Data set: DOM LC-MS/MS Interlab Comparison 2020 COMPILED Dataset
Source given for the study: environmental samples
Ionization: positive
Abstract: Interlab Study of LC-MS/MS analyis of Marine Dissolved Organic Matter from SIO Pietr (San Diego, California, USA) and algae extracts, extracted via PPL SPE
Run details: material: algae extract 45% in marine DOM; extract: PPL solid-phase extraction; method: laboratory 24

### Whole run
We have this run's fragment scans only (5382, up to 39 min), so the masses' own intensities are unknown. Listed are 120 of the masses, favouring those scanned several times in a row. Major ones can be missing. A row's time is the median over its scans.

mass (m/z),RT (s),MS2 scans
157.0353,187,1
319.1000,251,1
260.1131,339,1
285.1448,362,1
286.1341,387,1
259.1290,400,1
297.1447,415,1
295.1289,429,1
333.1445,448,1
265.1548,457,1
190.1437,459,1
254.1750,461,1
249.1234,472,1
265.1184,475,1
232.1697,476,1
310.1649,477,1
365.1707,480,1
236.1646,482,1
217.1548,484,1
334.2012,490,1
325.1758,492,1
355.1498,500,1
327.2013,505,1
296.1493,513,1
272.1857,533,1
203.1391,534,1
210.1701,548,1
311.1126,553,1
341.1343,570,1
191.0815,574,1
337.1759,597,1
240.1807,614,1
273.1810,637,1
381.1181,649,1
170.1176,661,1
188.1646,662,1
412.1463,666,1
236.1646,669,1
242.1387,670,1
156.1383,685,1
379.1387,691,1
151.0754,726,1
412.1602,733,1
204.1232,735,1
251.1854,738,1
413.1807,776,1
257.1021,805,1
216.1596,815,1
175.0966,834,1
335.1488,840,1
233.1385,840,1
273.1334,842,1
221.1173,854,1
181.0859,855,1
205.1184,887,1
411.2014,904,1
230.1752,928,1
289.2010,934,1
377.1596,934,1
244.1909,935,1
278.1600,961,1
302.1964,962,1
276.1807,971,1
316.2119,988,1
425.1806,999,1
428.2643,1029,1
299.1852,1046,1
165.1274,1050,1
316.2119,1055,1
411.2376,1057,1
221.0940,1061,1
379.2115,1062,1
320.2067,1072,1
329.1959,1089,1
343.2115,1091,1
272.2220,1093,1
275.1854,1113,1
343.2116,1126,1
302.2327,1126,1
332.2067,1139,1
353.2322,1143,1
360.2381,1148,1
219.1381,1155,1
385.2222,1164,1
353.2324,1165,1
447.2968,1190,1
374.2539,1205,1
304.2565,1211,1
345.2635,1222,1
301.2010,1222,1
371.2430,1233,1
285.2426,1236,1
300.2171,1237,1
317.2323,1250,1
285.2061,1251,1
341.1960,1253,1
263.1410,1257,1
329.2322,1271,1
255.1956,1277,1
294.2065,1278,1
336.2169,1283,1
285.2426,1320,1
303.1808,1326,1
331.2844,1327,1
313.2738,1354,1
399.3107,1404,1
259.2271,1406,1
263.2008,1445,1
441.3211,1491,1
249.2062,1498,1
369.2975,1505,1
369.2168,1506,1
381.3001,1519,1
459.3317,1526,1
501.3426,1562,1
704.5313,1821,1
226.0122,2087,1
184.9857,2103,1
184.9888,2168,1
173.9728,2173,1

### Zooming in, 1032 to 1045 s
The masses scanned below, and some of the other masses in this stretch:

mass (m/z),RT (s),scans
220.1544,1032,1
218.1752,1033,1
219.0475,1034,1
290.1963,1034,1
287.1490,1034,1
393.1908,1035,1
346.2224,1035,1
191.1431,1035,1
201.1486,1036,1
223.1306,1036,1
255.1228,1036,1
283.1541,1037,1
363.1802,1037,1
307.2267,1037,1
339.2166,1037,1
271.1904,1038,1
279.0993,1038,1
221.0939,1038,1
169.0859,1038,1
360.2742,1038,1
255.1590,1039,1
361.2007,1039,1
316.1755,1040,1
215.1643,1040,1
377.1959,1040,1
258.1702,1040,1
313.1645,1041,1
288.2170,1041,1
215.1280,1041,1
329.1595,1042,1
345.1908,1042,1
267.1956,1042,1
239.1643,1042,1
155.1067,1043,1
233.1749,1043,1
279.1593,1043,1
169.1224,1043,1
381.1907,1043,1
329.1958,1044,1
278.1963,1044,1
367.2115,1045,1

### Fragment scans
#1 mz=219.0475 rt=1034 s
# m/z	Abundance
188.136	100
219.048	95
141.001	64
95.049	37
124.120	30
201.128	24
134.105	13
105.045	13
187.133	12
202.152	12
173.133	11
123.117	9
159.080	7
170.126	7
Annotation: Composition C12H11O2S+; not identified further.

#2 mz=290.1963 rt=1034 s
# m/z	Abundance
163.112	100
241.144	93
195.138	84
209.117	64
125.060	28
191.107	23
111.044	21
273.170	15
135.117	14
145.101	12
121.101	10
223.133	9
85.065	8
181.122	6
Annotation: Composition C14H28NO5+; not identified further.
Peaks:
- 85.065 = C5H9O+
- 111.044 = C6H7O2+
- 121.101 = C9H13+
- 125.060 = C7H9O2+
- 135.117 = C10H15+
- 145.101 = C11H13+
- 163.112 = C11H15O+
- 181.122 = C11H17O2+
- 191.107 = C12H15O2+
- 195.138 = C12H19O2+
- 209.117 = C12H17O3+
- 223.133 = C13H19O3+
- 241.144 = C13H21O4+
- 273.170 = C14H25O5+

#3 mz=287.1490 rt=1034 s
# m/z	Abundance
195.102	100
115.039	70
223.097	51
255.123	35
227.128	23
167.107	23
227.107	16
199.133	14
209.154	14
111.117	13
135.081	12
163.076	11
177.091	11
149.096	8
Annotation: Likely formula C14H22O6 ([M+H]+, ion C14H23O6+).
Peaks:
- 111.117 = C8H15+
- 115.039 = C5H7O3+
- 135.081 = C9H11O+
- 149.096 = C10H13O+
- 167.107 = C10H15O2+
- 177.091 = C11H13O2+
- 195.102 = C11H15O3+
- 199.133 = C11H19O3+
- 209.154 = C13H21O2+
- 223.097 = C12H15O4+
- 227.128 = C12H19O4+
- 255.123 = C13H19O5+

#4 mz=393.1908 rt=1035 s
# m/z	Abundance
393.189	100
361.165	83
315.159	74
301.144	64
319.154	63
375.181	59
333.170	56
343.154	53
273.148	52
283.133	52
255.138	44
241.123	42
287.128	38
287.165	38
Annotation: Composition C21H29O7+; not identified further.
Peaks:
- 241.123 = C16H17O2+
- 255.138 = C17H19O2+
- 273.148 = C17H21O3+
- 283.133 = C18H19O3+
- 287.128 = C17H19O4+
- 287.165 = C18H23O3+
- 301.144 = C18H21O4+
- 315.159 = C19H23O4+
- 319.154 = C18H23O5+
- 333.170 = C19H25O5+
- 343.154 = C20H23O5+
- 361.165 = C20H25O6+
- 375.181 = C21H27O6+
- 393.189 = C21H29O7+ (precursor)

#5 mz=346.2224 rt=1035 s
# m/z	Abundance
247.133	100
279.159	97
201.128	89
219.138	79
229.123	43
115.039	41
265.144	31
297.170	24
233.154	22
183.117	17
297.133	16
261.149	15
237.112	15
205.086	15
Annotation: Likely formula C17H28O6 ([M+NH4]+, ion C17H32NO6+).
Peaks:
- 115.039 = C5H7O3+
- 183.117 = C14H15+
- 201.128 = C14H17O+
- 219.138 = C14H19O2+
- 229.123 = C15H17O2+
- 233.154 = C15H21O2+
- 247.133 = C15H19O3+
- 261.149 = C16H21O3+
- 265.144 = C15H21O4+
- 279.159 = C16H23O4+
- 297.170 = C16H25O5+

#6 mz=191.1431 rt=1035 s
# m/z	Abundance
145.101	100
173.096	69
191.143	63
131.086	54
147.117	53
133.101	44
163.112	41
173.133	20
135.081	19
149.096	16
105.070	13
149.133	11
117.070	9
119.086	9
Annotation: Composition C13H19O+; not identified further.
Peaks:
- 105.070 = C8H9+
- 117.070 = C9H9+
- 119.086 = C9H11+
- 131.086 = C10H11+
- 133.101 = C10H13+
- 135.081 = C9H11O+
- 145.101 = C11H13+
- 147.117 = C11H15+
- 149.096 = C10H13O+
- 149.133 = C11H17+
- 163.112 = C11H15O+
- 173.133 = C13H17+
- 191.143 = C13H19O+ (precursor)

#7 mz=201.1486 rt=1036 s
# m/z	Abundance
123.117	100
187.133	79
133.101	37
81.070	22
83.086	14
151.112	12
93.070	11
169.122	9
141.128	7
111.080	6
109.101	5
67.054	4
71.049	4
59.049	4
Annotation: Composition C11H21O3+; not identified further.
Peaks:
- 67.054 = C5H7+
- 81.070 = C6H9+
- 83.086 = C6H11+
- 93.070 = C7H9+
- 109.101 = C8H13+
- 111.080 = C7H11O+
- 123.117 = C9H15+
- 133.101 = C10H13+
- 141.128 = C9H17O+
- 151.112 = C10H15O+
- 169.122 = C10H17O2+
- 187.133 = C10H19O3+

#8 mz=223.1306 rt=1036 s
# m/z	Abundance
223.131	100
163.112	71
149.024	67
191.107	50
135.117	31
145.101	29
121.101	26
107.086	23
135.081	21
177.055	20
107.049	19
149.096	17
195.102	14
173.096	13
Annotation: Likely formula C11H20O3 ([M+Na]+, ion C11H20NaO3+). Another ion of the same compound would help confirm this.
Peaks:
- 107.049 = C7H7O+
- 107.086 = C8H11+
- 121.101 = C9H13+
- 135.081 = C9H11O+
- 135.117 = C10H15+
- 145.101 = C11H13+
- 149.096 = C10H13O+
- 163.112 = C11H15O+
- 223.131 = C11H20NaO3+ (precursor)

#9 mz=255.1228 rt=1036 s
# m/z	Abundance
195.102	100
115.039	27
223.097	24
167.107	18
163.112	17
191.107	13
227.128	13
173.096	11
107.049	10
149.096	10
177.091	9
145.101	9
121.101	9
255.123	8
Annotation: Likely formula C13H18O5 ([M+H]+, ion C13H19O5+).
Peaks:
- 107.049 = C7H7O+
- 115.039 = C5H7O3+
- 121.101 = C9H13+
- 145.101 = C11H13+
- 149.096 = C10H13O+
- 163.112 = C11H15O+
- 167.107 = C10H15O2+
- 173.096 = C12H13O+
- 177.091 = C11H13O2+
- 191.107 = C12H15O2+
- 195.102 = C11H15O3+
- 223.097 = C12H15O4+
- 227.128 = C12H19O4+
- 255.123 = C13H19O5+ (precursor)

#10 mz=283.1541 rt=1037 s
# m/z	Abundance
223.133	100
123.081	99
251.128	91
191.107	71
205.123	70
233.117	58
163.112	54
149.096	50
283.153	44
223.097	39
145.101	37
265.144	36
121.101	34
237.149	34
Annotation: Composition C15H23O5+; not identified further.
Peaks:
- 121.101 = C9H13+
- 123.081 = C8H11O+
- 145.101 = C11H13+
- 149.096 = C10H13O+
- 163.112 = C11H15O+
- 191.107 = C12H15O2+
- 205.123 = C13H17O2+
- 223.097 = C12H15O4+
- 223.133 = C13H19O3+
- 233.117 = C14H17O3+
- 237.149 = C14H21O3+
- 251.128 = C14H19O4+
- 265.144 = C15H21O4+
- 283.153 = C15H23O5+ (precursor)

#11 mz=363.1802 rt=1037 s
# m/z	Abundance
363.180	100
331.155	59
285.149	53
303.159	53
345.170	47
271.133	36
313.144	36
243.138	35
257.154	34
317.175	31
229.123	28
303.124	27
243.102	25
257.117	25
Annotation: Likely formula C20H26O6 ([M+H]+, ion C20H27O6+).
Peaks:
- 229.123 = C15H17O2+
- 243.102 = C15H15O3+
- 243.138 = C16H19O2+
- 257.117 = C16H17O3+
- 257.154 = C17H21O2+
- 271.133 = C17H19O3+
- 285.149 = C18H21O3+
- 303.124 = C17H19O5+
- 303.159 = C18H23O4+
- 313.144 = C19H21O4+
- 317.175 = C19H25O4+
- 331.155 = C19H23O5+
- 345.170 = C20H25O5+
- 363.180 = C20H27O6+ (precursor)

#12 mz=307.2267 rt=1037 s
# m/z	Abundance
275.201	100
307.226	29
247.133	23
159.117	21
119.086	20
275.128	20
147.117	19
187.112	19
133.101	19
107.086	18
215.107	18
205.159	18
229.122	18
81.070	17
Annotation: Composition C19H31O3+; not identified further.
Peaks:
- 81.070 = C6H9+
- 107.086 = C8H11+
- 119.086 = C9H11+
- 133.101 = C10H13+
- 147.117 = C11H15+
- 159.117 = C12H15+
- 205.159 = C14H21O+
- 275.201 = C18H27O2+
- 307.226 = C19H31O3+ (precursor)

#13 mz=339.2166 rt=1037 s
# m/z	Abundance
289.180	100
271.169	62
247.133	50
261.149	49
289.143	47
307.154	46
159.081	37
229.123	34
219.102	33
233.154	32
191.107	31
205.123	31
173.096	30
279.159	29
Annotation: Likely formula C19H30O5 ([M+H]+, ion C19H31O5+).
Peaks:
- 159.081 = C11H11O+
- 173.096 = C12H13O+
- 191.107 = C12H15O2+
- 205.123 = C13H17O2+
- 233.154 = C15H21O2+
- 261.149 = C16H21O3+
- 271.169 = C18H23O2+
- 279.159 = C16H23O4+
- 289.180 = C18H25O3+

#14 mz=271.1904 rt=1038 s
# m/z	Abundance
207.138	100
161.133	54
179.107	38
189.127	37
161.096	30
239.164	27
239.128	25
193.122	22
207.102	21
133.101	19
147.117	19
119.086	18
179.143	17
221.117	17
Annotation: Likely formula C15H26O4 ([M+H]+, ion C15H27O4+).
Peaks:
- 119.086 = C9H11+
- 133.101 = C10H13+
- 147.117 = C11H15+
- 161.133 = C12H17+
- 179.143 = C12H19O+
- 189.127 = C13H17O+
- 193.122 = C12H17O2+
- 207.138 = C13H19O2+
- 239.164 = C14H23O3+

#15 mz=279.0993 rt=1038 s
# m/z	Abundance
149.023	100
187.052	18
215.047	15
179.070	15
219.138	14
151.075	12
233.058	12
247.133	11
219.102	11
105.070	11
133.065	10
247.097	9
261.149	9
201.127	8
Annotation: Best ion formula, uncertain: C13H20KO4+. Another ion of the same compound would help confirm this.

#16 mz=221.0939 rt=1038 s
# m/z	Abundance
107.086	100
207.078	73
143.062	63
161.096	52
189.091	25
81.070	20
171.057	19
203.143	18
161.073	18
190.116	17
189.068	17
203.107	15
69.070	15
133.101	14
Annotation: Likely formula C10H17ClO3 ([M+H]+, ion C10H18ClO3+).
Peaks:
- 69.070 = C5H9+
- 81.070 = C6H9+
- 107.086 = C8H11+
- 133.101 = C10H13+
- 143.062 = C8H12Cl+
- 161.073 = C8H14ClO+
- 171.057 = C9H12ClO+
- 189.068 = C9H14ClO2+
- 207.078 = C9H16ClO3+
Possible structures for C10H17ClO3 [M+H]+ (probability):
- methyl 9-chloro-9-oxononanoate, COC(=O)CCCCCCCC(=O)Cl: 0.06
- COC(=O)CCCCCCC(=O)CCl (in silico): 0.05
- other: 0.89

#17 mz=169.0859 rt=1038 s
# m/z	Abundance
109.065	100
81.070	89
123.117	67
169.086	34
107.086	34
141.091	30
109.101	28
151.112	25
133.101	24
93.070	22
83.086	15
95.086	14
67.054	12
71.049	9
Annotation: Composition C9H13O3+; not identified further.
Peaks:
- 67.054 = C5H7+
- 71.049 = C4H7O+
- 81.070 = C6H9+
- 83.086 = C6H11+
- 93.070 = C7H9+
- 95.086 = C7H11+
- 107.086 = C8H11+
- 109.065 = C7H9O+
- 141.091 = C8H13O2+
- 169.086 = C9H13O3+ (precursor)

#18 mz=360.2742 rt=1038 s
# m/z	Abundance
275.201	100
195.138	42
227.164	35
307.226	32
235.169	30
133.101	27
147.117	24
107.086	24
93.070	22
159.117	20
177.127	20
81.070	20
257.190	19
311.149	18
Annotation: Likely formula C19H34O5 ([M+NH4]+, ion C19H38NO5+).
Peaks:
- 81.070 = C6H9+
- 93.070 = C7H9+
- 107.086 = C8H11+
- 133.101 = C10H13+
- 147.117 = C11H15+
- 159.117 = C12H15+
- 177.127 = C12H17O+
- 195.138 = C12H19O2+
- 227.164 = C13H23O3+
- 257.190 = C18H25O+
- 275.201 = C18H27O2+
- 307.226 = C19H31O3+

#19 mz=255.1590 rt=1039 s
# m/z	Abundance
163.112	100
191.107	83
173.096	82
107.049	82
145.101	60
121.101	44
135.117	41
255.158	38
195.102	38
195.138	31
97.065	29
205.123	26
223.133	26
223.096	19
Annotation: Composition C14H23O4+; not identified further.
Peaks:
- 97.065 = C6H9O+
- 107.049 = C7H7O+
- 121.101 = C9H13+
- 135.117 = C10H15+
- 145.101 = C11H13+
- 163.112 = C11H15O+
- 173.096 = C12H13O+
- 191.107 = C12H15O2+
- 195.102 = C11H15O3+
- 195.138 = C12H19O2+
- 205.123 = C13H17O2+
- 223.133 = C13H19O3+
- 255.158 = C14H23O4+ (precursor)

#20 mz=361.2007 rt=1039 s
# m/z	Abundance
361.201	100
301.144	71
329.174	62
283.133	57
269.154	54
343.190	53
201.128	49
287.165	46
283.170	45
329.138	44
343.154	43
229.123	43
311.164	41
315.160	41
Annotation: Composition C21H29O5+; not identified further.
Peaks:
- 201.128 = C14H17O+
- 229.123 = C15H17O2+
- 269.154 = C18H21O2+
- 283.133 = C18H19O3+
- 283.170 = C19H23O2+
- 287.165 = C18H23O3+
- 301.144 = C18H21O4+
- 311.164 = C20H23O3+
- 315.160 = C19H23O4+
- 329.174 = C20H25O4+
- 343.190 = C21H27O4+
- 361.201 = C21H29O5+ (precursor)

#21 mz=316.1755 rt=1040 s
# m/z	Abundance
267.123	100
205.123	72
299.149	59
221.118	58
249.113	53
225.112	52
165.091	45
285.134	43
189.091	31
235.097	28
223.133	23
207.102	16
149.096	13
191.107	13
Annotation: Likely formula C15H22O6 ([M+NH4]+, ion C15H26NO6+).
Peaks:
- 149.096 = C10H13O+
- 165.091 = C10H13O2+
- 189.091 = C12H13O2+
- 191.107 = C12H15O2+
- 205.123 = C13H17O2+
- 207.102 = C12H15O3+
- 221.118 = C13H17O3+
- 223.133 = C13H19O3+
- 225.112 = C12H17O4+
- 235.097 = C13H15O4+
- 249.113 = C14H17O4+
- 267.123 = C14H19O5+
- 285.134 = C14H21O6+
- 299.149 = C15H23O6+

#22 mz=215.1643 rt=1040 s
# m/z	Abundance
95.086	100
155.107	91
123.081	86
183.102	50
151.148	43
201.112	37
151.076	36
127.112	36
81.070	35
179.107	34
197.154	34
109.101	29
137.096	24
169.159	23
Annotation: Likely formula C12H22O3 ([M+H]+, ion C12H23O3+).
Peaks:
- 81.070 = C6H9+
- 95.086 = C7H11+
- 109.101 = C8H13+
- 127.112 = C8H15O+
- 137.096 = C9H13O+
- 151.148 = C11H19+
- 155.107 = C9H15O2+
- 169.159 = C11H21O+
- 197.154 = C12H21O2+

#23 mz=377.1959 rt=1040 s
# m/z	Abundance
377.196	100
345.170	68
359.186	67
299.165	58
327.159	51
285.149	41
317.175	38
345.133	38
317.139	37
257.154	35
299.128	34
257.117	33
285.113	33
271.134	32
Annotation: Likely formula C21H28O6 ([M+H]+, ion C21H29O6+).
Peaks:
- 257.117 = C16H17O3+
- 257.154 = C17H21O2+
- 271.134 = C17H19O3+
- 285.149 = C18H21O3+
- 299.128 = C18H19O4+
- 299.165 = C19H23O3+
- 317.139 = C18H21O5+
- 317.175 = C19H25O4+
- 327.159 = C20H23O4+
- 345.170 = C20H25O5+
- 359.186 = C21H27O5+
- 377.196 = C21H29O6+ (precursor)

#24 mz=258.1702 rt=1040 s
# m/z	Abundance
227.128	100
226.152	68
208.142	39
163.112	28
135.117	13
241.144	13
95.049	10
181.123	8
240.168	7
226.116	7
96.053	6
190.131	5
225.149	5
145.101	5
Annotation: Likely formula C13H20O4 ([M+NH4]+, ion C13H24NO4+).
Peaks:
- 95.049 = C6H7O+
- 135.117 = C10H15+
- 145.101 = C11H13+
- 163.112 = C11H15O+
- 181.123 = C11H17O2+
- 227.128 = C12H19O4+
- 241.144 = C13H21O4+

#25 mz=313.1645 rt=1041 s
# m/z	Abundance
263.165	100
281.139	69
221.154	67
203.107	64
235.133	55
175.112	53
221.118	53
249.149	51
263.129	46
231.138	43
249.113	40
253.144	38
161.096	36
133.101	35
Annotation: Likely formula C16H24O6 ([M+H]+, ion C16H25O6+).
Peaks:
- 133.101 = C10H13+
- 161.096 = C11H13O+
- 175.112 = C12H15O+
- 203.107 = C13H15O2+
- 221.118 = C13H17O3+
- 221.154 = C14H21O2+
- 231.138 = C15H19O2+
- 235.133 = C14H19O3+
- 249.113 = C14H17O4+
- 249.149 = C15H21O3+
- 253.144 = C14H21O4+
- 263.129 = C15H19O4+
- 281.139 = C15H21O5+

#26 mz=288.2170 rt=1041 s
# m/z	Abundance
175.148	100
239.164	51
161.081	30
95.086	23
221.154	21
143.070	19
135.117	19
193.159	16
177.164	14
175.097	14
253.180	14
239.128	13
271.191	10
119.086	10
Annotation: Composition C15H30NO4+; not identified further.
Peaks:
- 95.086 = C7H11+
- 119.086 = C9H11+
- 135.117 = C10H15+
- 143.070 = C7H11O3+
- 161.081 = C7H13O4+
- 175.097 = C8H15O4+
- 175.148 = C13H19+
- 177.164 = C13H21+
- 193.159 = C13H21O+
- 221.154 = C14H21O2+
- 239.164 = C14H23O3+
- 253.180 = C15H25O3+
- 271.191 = C15H27O4+

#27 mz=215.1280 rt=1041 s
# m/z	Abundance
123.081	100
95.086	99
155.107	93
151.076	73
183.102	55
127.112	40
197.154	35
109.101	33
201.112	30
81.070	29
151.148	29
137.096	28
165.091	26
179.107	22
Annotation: Composition C11H19O4+; not identified further.
Peaks:
- 81.070 = C6H9+
- 95.086 = C7H11+
- 109.101 = C8H13+
- 123.081 = C8H11O+
- 127.112 = C8H15O+
- 137.096 = C9H13O+
- 151.076 = C9H11O2+
- 155.107 = C9H15O2+
- 165.091 = C10H13O2+
- 179.107 = C11H15O2+
- 183.102 = C10H15O3+
- 201.112 = C10H17O4+

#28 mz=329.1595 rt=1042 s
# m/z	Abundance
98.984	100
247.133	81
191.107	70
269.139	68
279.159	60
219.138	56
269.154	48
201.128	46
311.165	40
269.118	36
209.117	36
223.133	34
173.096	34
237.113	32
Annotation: Best ion formula, uncertain: C16H25O7+.
Peaks:
- 173.096 = C12H13O+
- 191.107 = C12H15O2+
- 201.128 = C14H17O+
- 209.117 = C12H17O3+
- 219.138 = C14H19O2+
- 223.133 = C13H19O3+
- 237.113 = C13H17O4+
- 247.133 = C15H19O3+
- 269.139 = C14H21O5+

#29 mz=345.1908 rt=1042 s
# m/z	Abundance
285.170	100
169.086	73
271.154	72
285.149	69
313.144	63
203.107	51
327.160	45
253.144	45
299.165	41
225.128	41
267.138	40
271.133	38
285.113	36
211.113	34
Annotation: Best ion formula, uncertain: C17H29O7+. Another ion of the same compound would help confirm this.
Peaks:
- 169.086 = C9H13O3+
- 211.113 = C15H15O+
- 225.128 = C16H17O+
- 253.144 = C14H21O4+
- 271.154 = C14H23O5+
- 285.170 = C15H25O5+

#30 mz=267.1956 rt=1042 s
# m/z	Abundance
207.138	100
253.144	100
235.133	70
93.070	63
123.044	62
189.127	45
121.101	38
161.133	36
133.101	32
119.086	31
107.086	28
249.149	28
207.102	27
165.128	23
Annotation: Best ion formula, uncertain: C16H27O3+.
Peaks:
- 93.070 = C7H9+
- 107.086 = C8H11+
- 119.086 = C9H11+
- 121.101 = C9H13+
- 123.044 = C7H7O2+
- 133.101 = C10H13+
- 161.133 = C12H17+
- 165.128 = C11H17O+
- 189.127 = C13H17O+
- 207.138 = C13H19O2+
Possible structures for C16H26O3 [M+H]+ (probability):
- Juvabione, COC(=O)C1=CCC(C(C)CC(=O)CC(C)C)CC1: 0.14
- COC(=O)C=C(C)CCC=C(C)CCC1OC1(C)C: 0.10
- C=C1CCC(O)C2(C)CCC(C(C)C(=O)OC)CC12: 0.03
- other: 0.73

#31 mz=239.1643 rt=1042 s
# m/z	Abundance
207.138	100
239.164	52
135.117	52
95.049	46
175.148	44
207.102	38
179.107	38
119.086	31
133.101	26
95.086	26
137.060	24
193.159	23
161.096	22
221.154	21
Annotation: Composition C14H23O3+; not identified further.
Peaks:
- 95.049 = C6H7O+
- 95.086 = C7H11+
- 119.086 = C9H11+
- 133.101 = C10H13+
- 135.117 = C10H15+
- 137.060 = C8H9O2+
- 161.096 = C11H13O+
- 175.148 = C13H19+
- 179.107 = C11H15O2+
- 193.159 = C13H21O+
- 207.138 = C13H19O2+
- 221.154 = C14H21O2+
- 239.164 = C14H23O3+ (precursor)

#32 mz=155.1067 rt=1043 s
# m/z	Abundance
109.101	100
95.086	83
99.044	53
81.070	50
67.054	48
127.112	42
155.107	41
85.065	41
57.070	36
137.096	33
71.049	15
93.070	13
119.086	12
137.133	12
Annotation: Composition C9H15O2+; not identified further.
Peaks:
- 57.070 = C4H9+
- 67.054 = C5H7+
- 71.049 = C4H7O+
- 81.070 = C6H9+
- 85.065 = C5H9O+
- 93.070 = C7H9+
- 95.086 = C7H11+
- 99.044 = C5H7O2+
- 109.101 = C8H13+
- 119.086 = C9H11+
- 127.112 = C8H15O+
- 137.096 = C9H13O+
- 155.107 = C9H15O2+ (precursor)

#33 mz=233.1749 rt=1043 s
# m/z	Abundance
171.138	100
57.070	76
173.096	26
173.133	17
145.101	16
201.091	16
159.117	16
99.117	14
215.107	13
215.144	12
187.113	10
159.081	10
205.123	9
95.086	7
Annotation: Likely formula C12H24O4 ([M+H]+, ion C12H25O4+).
Peaks:
- 57.070 = C4H9+
- 95.086 = C7H11+
- 99.117 = C7H15+
- 145.101 = C11H13+
- 171.138 = C10H19O2+

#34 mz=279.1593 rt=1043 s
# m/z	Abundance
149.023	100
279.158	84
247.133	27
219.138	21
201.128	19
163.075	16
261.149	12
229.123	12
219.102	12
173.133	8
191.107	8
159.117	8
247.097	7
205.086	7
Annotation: Composition C16H23O4+; not identified further.
Peaks:
- 149.023 = C8H5O3+
- 159.117 = C12H15+
- 163.075 = C10H11O2+
- 173.133 = C13H17+
- 191.107 = C12H15O2+
- 201.128 = C14H17O+
- 205.086 = C12H13O3+
- 219.102 = C13H15O3+
- 219.138 = C14H19O2+
- 229.123 = C15H17O2+
- 247.133 = C15H19O3+
- 261.149 = C16H21O3+
- 279.158 = C16H23O4+ (precursor)

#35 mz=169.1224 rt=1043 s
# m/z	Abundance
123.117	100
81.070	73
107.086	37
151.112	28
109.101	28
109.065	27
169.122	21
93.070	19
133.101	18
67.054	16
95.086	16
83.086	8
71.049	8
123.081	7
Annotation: Composition C10H17O2+; not identified further.
Peaks:
- 67.054 = C5H7+
- 71.049 = C4H7O+
- 81.070 = C6H9+
- 83.086 = C6H11+
- 93.070 = C7H9+
- 95.086 = C7H11+
- 107.086 = C8H11+
- 109.065 = C7H9O+
- 109.101 = C8H13+
- 123.081 = C8H11O+
- 123.117 = C9H15+
- 133.101 = C10H13+
- 151.112 = C10H15O+
- 169.122 = C10H17O2+ (precursor)

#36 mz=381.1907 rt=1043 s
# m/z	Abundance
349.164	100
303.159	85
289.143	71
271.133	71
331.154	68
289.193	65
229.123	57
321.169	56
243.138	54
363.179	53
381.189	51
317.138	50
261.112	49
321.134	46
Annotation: Likely formula C20H28O7 ([M+H]+, ion C20H29O7+).
Peaks:
- 229.123 = C15H17O2+
- 243.138 = C16H19O2+
- 261.112 = C15H17O4+
- 271.133 = C17H19O3+
- 289.143 = C17H21O4+
- 303.159 = C18H23O4+
- 317.138 = C18H21O5+
- 321.134 = C17H21O6+
- 321.169 = C18H25O5+
- 331.154 = C19H23O5+
- 349.164 = C19H25O6+
- 381.189 = C20H29O7+ (precursor)

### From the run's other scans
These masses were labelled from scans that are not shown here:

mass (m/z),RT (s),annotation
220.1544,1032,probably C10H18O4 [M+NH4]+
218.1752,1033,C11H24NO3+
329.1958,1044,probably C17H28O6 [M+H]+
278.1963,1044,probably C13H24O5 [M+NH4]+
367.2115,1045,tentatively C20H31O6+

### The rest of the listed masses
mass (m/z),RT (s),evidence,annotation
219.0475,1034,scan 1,probably C12H11O2S+
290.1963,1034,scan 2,C14H28NO5+
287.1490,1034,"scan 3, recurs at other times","probably C14H22O6 [M+H]+ (perhaps background, or a peak's tail)"
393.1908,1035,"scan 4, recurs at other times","C21H29O7+ (perhaps background, or a peak's tail)"
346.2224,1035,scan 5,probably C17H28O6 [M+NH4]+
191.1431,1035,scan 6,C13H19O+
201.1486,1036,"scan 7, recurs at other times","C11H21O3+ (perhaps background, or a peak's tail)"
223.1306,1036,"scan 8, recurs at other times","probably C11H20O3 [M+Na]+ (perhaps background, or a peak's tail)"
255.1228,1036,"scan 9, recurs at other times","probably C13H18O5 [M+H]+ (perhaps background, or a peak's tail)"
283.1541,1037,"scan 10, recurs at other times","C15H23O5+ (perhaps background, or a peak's tail)"
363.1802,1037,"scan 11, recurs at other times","probably C20H26O6 [M+H]+ (perhaps background, or a peak's tail)"
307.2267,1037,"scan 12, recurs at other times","C19H31O3+ (perhaps background, or a peak's tail)"
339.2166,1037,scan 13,probably C19H30O5 [M+H]+
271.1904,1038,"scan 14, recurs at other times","probably C15H26O4 [M+H]+ (perhaps background, or a peak's tail)"
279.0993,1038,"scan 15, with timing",probably [M+K]+ of the molecule that gives 258.1702 (C13H20O4)
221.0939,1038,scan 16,probably C10H17ClO3 [M+H]+
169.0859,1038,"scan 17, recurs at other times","C9H13O3+ (perhaps background, or a peak's tail)"
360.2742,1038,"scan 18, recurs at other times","probably C19H34O5 [M+NH4]+ (perhaps background, or a peak's tail)"
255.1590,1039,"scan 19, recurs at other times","C14H23O4+ (perhaps background, or a peak's tail)"
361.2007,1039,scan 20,C21H29O5+
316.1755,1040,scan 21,probably C15H22O6 [M+NH4]+
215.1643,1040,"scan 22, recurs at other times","probably C12H22O3 [M+H]+ (perhaps background, or a peak's tail)"
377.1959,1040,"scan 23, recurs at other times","probably C21H28O6 [M+H]+ (perhaps background, or a peak's tail)"
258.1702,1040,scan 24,probably C13H20O4 [M+NH4]+
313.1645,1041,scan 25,probably C16H24O6 [M+H]+
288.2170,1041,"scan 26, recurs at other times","C15H30NO4+ (perhaps background, or a peak's tail)"
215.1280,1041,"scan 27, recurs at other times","C11H19O4+ (perhaps background, or a peak's tail)"
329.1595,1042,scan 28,tentatively C16H25O7+
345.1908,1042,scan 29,tentatively C17H29O7+
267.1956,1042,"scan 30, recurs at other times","tentatively C16H27O3+ (perhaps background, or a peak's tail)"
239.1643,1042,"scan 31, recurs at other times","C14H23O3+ (perhaps background, or a peak's tail)"
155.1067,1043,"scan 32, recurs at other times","C9H15O2+ (perhaps background, or a peak's tail)"
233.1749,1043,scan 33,probably C12H24O4 [M+H]+
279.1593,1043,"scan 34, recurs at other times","C16H23O4+ (perhaps background, or a peak's tail)"
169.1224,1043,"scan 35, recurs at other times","C10H17O2+ (perhaps background, or a peak's tail)"
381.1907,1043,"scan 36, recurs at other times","probably C20H28O7 [M+H]+ (perhaps background, or a peak's tail)"

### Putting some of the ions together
- At 1040 s, 2 masses probably come from one molecule, C13H20O4: 258.1702 [M+NH4]+ and 279.0993 [M+K]+.